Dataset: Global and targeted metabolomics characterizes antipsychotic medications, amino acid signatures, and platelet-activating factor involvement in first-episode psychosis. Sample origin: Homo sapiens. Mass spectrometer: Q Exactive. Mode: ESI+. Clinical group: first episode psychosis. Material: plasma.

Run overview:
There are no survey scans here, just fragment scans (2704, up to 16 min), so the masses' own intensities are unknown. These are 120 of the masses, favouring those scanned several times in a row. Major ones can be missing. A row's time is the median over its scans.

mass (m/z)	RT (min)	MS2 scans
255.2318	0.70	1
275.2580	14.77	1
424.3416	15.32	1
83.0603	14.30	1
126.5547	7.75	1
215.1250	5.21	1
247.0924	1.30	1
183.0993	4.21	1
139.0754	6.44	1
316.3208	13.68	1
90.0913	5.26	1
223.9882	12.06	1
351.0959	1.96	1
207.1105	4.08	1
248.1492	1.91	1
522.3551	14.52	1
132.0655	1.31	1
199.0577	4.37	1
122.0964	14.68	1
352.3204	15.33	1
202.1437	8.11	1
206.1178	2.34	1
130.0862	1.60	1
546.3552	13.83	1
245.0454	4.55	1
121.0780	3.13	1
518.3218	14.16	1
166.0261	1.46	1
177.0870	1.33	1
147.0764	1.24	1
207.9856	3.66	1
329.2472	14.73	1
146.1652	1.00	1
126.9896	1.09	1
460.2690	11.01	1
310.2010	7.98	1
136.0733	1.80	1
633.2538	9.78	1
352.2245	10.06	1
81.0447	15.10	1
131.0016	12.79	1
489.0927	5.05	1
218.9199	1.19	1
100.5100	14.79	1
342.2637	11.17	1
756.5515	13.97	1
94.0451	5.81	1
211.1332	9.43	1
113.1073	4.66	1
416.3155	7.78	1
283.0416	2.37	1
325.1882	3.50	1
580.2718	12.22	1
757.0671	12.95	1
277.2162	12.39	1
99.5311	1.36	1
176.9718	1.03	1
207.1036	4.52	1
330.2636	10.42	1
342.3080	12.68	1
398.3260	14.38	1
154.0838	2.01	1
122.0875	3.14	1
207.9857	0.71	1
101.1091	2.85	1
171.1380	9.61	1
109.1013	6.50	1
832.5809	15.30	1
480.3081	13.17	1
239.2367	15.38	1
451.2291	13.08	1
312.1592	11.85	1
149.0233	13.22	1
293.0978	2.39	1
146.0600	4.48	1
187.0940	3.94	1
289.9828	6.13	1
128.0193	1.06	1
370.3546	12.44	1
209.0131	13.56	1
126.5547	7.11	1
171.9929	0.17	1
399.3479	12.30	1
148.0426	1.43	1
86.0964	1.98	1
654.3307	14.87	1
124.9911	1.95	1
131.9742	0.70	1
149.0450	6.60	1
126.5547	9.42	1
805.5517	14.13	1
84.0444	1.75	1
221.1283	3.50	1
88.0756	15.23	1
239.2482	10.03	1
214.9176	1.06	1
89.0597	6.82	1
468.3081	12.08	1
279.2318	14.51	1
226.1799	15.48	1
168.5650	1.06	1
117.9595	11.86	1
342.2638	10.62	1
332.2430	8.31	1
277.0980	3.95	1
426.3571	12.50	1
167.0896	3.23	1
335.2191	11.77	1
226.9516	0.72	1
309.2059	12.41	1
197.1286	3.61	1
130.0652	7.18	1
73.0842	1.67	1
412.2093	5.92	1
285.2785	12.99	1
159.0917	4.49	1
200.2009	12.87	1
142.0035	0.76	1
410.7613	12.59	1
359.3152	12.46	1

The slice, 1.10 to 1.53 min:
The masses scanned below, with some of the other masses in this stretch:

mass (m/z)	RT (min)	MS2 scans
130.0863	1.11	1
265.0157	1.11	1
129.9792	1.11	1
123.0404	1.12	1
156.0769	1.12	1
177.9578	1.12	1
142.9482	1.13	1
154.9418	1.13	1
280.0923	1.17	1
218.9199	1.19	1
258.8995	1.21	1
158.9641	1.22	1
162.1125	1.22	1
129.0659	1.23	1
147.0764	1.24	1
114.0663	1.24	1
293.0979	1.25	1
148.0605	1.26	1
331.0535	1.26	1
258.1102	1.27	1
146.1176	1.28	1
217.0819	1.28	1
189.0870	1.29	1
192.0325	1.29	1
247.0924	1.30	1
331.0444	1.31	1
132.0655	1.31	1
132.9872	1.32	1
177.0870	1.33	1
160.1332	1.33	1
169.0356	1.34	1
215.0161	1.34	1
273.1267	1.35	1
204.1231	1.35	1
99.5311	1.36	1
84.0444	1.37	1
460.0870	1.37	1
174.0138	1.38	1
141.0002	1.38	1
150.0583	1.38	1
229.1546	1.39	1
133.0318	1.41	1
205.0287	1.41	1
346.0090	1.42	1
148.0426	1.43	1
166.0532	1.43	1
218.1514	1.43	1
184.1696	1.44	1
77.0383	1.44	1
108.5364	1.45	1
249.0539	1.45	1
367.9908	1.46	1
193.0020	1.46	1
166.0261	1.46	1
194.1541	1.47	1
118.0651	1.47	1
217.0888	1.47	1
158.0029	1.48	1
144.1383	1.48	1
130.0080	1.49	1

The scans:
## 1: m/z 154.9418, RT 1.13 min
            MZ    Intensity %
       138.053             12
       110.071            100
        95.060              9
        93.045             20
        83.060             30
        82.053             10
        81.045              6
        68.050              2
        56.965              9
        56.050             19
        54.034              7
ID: Unknown.

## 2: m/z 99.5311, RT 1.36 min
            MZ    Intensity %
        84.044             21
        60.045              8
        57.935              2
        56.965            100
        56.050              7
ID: Unassigned.

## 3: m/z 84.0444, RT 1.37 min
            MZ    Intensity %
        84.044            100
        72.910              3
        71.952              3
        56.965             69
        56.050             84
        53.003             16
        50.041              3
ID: Likely formula C4H5NO ([M+H]+, ion C4H6NO+).
Annotated peaks: 84.044: C4H6NO+ (precursor); 56.050: C3H6N+; 53.003: C3HO+

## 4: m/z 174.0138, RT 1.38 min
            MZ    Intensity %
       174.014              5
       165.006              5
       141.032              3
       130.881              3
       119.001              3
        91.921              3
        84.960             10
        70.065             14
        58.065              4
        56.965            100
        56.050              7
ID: Reads as inorganic or metal-containing ion.

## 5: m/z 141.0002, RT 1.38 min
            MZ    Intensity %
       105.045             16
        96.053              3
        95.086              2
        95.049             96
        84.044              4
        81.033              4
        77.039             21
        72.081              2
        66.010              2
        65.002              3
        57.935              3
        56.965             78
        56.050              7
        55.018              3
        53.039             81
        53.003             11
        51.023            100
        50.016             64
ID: [M+H-H2O]+ of C6H6O3S, probably Benzenesulfonic acid, O=S(=O)(O)c1ccccc1. Likely class: Benzene and substituted derivatives.
Structure candidates for C6H6O3S [M+H-H2O]+, most likely first: Benzenesulfonic acid, O=S(=O)(O)c1ccccc1 0.75; none of these 0.25
Annotated peaks: 77.039: C6H5+ phenyl; 53.039: C4H5+; 53.003: C3HO+; 51.023: C4H3+; 50.016: C4H2+•

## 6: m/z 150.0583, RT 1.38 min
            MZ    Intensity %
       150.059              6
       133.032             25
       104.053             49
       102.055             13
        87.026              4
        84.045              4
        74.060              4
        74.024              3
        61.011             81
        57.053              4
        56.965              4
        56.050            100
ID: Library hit: Methionine; C5H11NO2S; [M+H]+; CSCCC(N)C(=O)O.
Annotated peaks: 150.059: C5H12NO2S+ (precursor); 133.032: C5H9O2S+; 104.053: C4H10NS+; 102.055: C4H8NO2+; 87.026: C4H7S+; 84.045: C4H6NO+; 74.060: C3H8NO+; 74.024: C2H4NO2+; 61.011: C2H5S+; 56.050: C3H6N+

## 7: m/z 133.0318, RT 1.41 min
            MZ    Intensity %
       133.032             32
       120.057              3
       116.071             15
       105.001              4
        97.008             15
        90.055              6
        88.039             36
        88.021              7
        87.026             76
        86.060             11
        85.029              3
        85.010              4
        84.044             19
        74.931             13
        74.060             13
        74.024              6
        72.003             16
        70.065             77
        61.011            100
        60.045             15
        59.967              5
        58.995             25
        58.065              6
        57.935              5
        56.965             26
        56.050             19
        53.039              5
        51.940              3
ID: Elutes with scan 6, and together they fit one molecule, C5H11NO2S, as [M+H]+ there and [M+H-NH3]+ here. Going by this scan only: Losses from the precursor: CH2O2 to 87.026. By mass alone: 60.045 C2H6NO+, 56.050 C3H6N+.

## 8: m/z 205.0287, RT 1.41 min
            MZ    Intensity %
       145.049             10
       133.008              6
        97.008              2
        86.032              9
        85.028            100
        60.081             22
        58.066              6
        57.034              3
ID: By mass alone: 85.028 C4H5O2+, 58.066 C3H8N+. Candidate ion formulas, none certain: C6H9N2O4S+ 0.10.

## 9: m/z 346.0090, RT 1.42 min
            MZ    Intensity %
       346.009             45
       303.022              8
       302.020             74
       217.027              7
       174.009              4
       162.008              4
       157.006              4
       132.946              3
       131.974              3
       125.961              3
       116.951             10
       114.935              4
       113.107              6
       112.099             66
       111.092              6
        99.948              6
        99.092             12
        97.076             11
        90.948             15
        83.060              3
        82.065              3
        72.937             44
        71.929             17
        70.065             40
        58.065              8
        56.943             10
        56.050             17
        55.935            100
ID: Likely iron adduct ion: FeC10H14N2O8+.

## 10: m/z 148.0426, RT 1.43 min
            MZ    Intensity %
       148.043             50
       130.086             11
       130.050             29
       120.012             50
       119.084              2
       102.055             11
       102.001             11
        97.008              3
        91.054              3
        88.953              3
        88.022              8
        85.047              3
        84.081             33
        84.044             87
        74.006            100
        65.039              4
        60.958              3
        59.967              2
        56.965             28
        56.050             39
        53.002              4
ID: Ion formula probably C5H10NO2S+. Likely class: Carboxylic acids and derivatives.
Annotated peaks: 148.043: C5H10NO2S+ (precursor); 120.012: C3H6NO2S+; 102.055: C4H8NO2+; 102.001: C3H4NOS+; 88.022: C3H6NS+; 84.081: C5H10N+; 84.044: C4H6NO+; 74.006: C2H4NS+; 56.050: C3H6N+; 53.002: C3HO+

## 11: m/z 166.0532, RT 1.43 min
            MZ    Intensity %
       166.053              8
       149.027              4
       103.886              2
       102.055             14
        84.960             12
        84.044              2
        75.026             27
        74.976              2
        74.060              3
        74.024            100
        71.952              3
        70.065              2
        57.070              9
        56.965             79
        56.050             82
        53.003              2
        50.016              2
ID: [M+H]+ of C5H11NO3S, probably Methionine sulfoxide, C[S+]([O-])CCC(N)C(=O)O.
Structure candidates for C5H11NO3S [M+H]+, most likely first: Methionine sulfoxide, C[S+]([O-])CCC(N)C(=O)O 0.88; none of these 0.12
Annotated peaks: 166.053: C5H12NO3S+ (precursor); 149.027: C5H9O3S+; 102.055: C4H8NO2+; 74.024: C2H4NO2+; 57.070: C4H9+; 56.050: C3H6N+

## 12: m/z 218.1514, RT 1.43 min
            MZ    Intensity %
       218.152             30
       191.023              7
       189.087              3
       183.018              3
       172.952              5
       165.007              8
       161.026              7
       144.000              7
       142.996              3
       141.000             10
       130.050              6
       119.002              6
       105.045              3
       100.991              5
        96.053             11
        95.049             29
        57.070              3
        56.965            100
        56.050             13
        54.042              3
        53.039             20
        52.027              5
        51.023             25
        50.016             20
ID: Ion formula probably C12H21NNaO+. Another ion of the same compound would help confirm this.

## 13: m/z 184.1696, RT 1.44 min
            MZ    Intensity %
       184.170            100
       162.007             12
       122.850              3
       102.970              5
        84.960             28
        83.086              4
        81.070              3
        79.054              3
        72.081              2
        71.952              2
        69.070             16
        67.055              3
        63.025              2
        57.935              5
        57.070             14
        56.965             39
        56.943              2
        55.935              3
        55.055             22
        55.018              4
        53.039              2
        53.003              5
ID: Ion formula probably C11H22NO+.

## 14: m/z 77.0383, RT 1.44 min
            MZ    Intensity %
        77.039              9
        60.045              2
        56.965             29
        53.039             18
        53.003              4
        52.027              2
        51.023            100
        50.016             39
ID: Ion formula probably C6H5+. May be an in-source fragment.
Annotated peaks: 77.039: C6H5+ (precursor); 51.023: C4H3+; 50.016: C4H2+•

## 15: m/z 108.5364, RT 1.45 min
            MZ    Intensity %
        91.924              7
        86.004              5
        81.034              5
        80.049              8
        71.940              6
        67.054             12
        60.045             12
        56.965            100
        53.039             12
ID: No confident match or formula.

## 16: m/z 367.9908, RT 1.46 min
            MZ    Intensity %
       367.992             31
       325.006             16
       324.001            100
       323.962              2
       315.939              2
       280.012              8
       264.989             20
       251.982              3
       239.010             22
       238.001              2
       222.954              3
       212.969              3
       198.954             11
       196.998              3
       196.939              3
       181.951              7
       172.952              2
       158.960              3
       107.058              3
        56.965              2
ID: Likely iron adduct ion: FeC9H14NO11+.

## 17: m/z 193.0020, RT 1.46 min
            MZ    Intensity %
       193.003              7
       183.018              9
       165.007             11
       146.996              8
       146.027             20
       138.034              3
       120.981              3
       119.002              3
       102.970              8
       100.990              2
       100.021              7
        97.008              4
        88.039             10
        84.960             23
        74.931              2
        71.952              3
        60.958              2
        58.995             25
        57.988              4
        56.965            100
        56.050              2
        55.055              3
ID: Likely calcium adduct ion: CaC4H9O6+.

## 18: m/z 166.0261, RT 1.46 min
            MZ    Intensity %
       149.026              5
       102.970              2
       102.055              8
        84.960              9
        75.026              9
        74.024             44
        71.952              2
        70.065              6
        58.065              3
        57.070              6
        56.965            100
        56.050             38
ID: Likely calcium adduct ion: CaC2H10N2O4+.

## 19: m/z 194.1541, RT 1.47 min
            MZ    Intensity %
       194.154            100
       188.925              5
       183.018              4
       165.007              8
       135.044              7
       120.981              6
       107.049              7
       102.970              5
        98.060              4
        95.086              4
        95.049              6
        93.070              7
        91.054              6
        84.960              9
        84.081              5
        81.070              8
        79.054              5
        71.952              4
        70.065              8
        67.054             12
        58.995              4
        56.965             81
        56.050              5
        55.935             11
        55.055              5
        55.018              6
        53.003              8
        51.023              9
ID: Ion formula probably C12H20NO+.

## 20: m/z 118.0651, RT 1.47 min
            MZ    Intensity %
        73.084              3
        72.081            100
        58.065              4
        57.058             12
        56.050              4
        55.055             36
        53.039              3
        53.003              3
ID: Ion formula C8H8N+; adduct and structure open. This scan alone may not settle the call. Some main peaks are unassigned, so the spectrum may be mixed.

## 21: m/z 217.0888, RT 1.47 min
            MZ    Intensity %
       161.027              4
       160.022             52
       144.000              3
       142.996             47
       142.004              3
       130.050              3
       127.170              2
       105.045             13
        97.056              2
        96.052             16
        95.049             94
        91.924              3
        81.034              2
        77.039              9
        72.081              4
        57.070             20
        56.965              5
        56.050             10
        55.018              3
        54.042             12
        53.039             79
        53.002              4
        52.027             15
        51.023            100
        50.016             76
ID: By mass alone: 57.070 C4H9+, 53.039 C4H5+, 51.023 C4H3+.

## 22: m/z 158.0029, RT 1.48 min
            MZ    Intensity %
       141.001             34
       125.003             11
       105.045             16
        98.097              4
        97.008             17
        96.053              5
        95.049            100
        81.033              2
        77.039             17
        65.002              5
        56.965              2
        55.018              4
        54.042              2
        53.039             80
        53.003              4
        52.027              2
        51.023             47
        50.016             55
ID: No confident match or formula.

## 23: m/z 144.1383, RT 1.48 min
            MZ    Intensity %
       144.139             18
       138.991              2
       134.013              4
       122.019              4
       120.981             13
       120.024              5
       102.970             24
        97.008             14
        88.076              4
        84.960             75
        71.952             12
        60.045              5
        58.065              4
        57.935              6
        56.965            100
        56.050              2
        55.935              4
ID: Ion formula probably C8H18NO+. This spectrum alone may not be enough to confirm it. Some main peaks are unassigned, so the spectrum may be mixed.

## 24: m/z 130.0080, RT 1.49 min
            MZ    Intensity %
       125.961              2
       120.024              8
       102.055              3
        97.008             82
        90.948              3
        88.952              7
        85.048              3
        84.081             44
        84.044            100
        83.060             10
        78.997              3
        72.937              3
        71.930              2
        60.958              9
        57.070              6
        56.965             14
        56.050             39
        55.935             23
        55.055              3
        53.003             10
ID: Unknown.

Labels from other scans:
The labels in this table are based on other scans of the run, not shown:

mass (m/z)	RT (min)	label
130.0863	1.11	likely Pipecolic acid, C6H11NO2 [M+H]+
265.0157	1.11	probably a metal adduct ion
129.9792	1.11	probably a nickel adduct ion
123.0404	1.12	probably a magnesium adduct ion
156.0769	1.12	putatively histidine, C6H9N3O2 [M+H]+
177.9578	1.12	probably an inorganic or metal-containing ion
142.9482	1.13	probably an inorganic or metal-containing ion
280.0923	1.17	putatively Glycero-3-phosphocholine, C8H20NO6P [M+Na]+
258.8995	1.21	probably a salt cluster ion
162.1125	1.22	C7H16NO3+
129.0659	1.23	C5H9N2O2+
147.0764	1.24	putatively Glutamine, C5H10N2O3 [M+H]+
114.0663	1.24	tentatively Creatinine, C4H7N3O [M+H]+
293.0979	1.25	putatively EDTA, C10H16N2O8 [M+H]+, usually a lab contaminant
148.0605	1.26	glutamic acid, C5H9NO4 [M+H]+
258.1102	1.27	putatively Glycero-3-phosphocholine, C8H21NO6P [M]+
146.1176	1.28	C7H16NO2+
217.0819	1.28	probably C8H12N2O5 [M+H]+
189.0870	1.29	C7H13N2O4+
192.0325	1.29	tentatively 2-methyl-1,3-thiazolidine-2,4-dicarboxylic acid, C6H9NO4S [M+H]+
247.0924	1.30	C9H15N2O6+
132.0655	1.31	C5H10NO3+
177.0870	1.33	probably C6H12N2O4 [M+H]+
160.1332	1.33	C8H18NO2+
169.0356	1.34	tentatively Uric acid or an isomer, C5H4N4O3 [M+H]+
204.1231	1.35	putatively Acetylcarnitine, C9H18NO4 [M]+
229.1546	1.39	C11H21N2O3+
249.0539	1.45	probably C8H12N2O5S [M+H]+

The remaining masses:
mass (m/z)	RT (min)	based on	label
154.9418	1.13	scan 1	unlabelled
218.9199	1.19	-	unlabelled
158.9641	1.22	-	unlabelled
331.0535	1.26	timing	probably [M+K]+ of the molecule that gives 293.0979 (putatively EDTA), usually a lab contaminant
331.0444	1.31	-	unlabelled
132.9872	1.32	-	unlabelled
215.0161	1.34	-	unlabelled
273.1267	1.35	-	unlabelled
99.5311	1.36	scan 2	unlabelled
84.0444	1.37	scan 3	probably C4H5NO [M+H]+
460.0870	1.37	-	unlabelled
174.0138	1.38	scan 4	probably an inorganic or metal-containing ion
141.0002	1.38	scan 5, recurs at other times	likely Benzenesulfonic acid, C6H6O3S [M+H-H2O]+, usually a lab contaminant (perhaps background, or a peak's tail)
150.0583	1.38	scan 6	putatively Methionine, C5H11NO2S [M+H]+
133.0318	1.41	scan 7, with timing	probably [M+H-NH3]+ of the molecule that gives 150.0583 (putatively Methionine)
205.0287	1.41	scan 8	unlabelled
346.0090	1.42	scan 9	probably an iron adduct ion
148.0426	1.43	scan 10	tentatively C5H10NO2S+
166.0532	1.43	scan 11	likely Methionine sulfoxide, C5H11NO3S [M+H]+
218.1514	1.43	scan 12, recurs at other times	tentatively C12H21NNaO+ (perhaps background, or a peak's tail)
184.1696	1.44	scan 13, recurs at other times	tentatively C11H22NO+ (perhaps background, or a peak's tail)
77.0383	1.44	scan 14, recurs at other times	tentatively C6H5+ (perhaps background, or a peak's tail)
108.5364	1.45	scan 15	unlabelled
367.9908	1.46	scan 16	probably an iron adduct ion
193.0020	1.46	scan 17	probably a calcium adduct ion
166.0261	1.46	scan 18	probably a calcium adduct ion
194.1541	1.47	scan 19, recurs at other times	tentatively C12H20NO+ (perhaps background, or a peak's tail)
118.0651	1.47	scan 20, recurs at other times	probably C8H8N+ (the spectrum may be mixed) (perhaps background, or a peak's tail)
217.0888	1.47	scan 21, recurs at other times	unlabelled (perhaps background, or a peak's tail)
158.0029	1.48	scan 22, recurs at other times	unlabelled (perhaps background, or a peak's tail)
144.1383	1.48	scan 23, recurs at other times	tentatively C8H18NO+ (the spectrum may be mixed) (perhaps background, or a peak's tail)
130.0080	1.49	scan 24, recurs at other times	unlabelled (perhaps background, or a peak's tail)

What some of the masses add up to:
- At 1.25 min, 2 masses probably come from one molecule, putatively EDTA (C10H16N2O8), usually a lab contaminant: 293.0979 [M+H]+ and 331.0535 [M+K]+.
- At 1.38 min, 2 masses probably come from one molecule, putatively Methionine (C5H11NO2S): 150.0583 [M+H]+ and 133.0318 [M+H-NH3]+.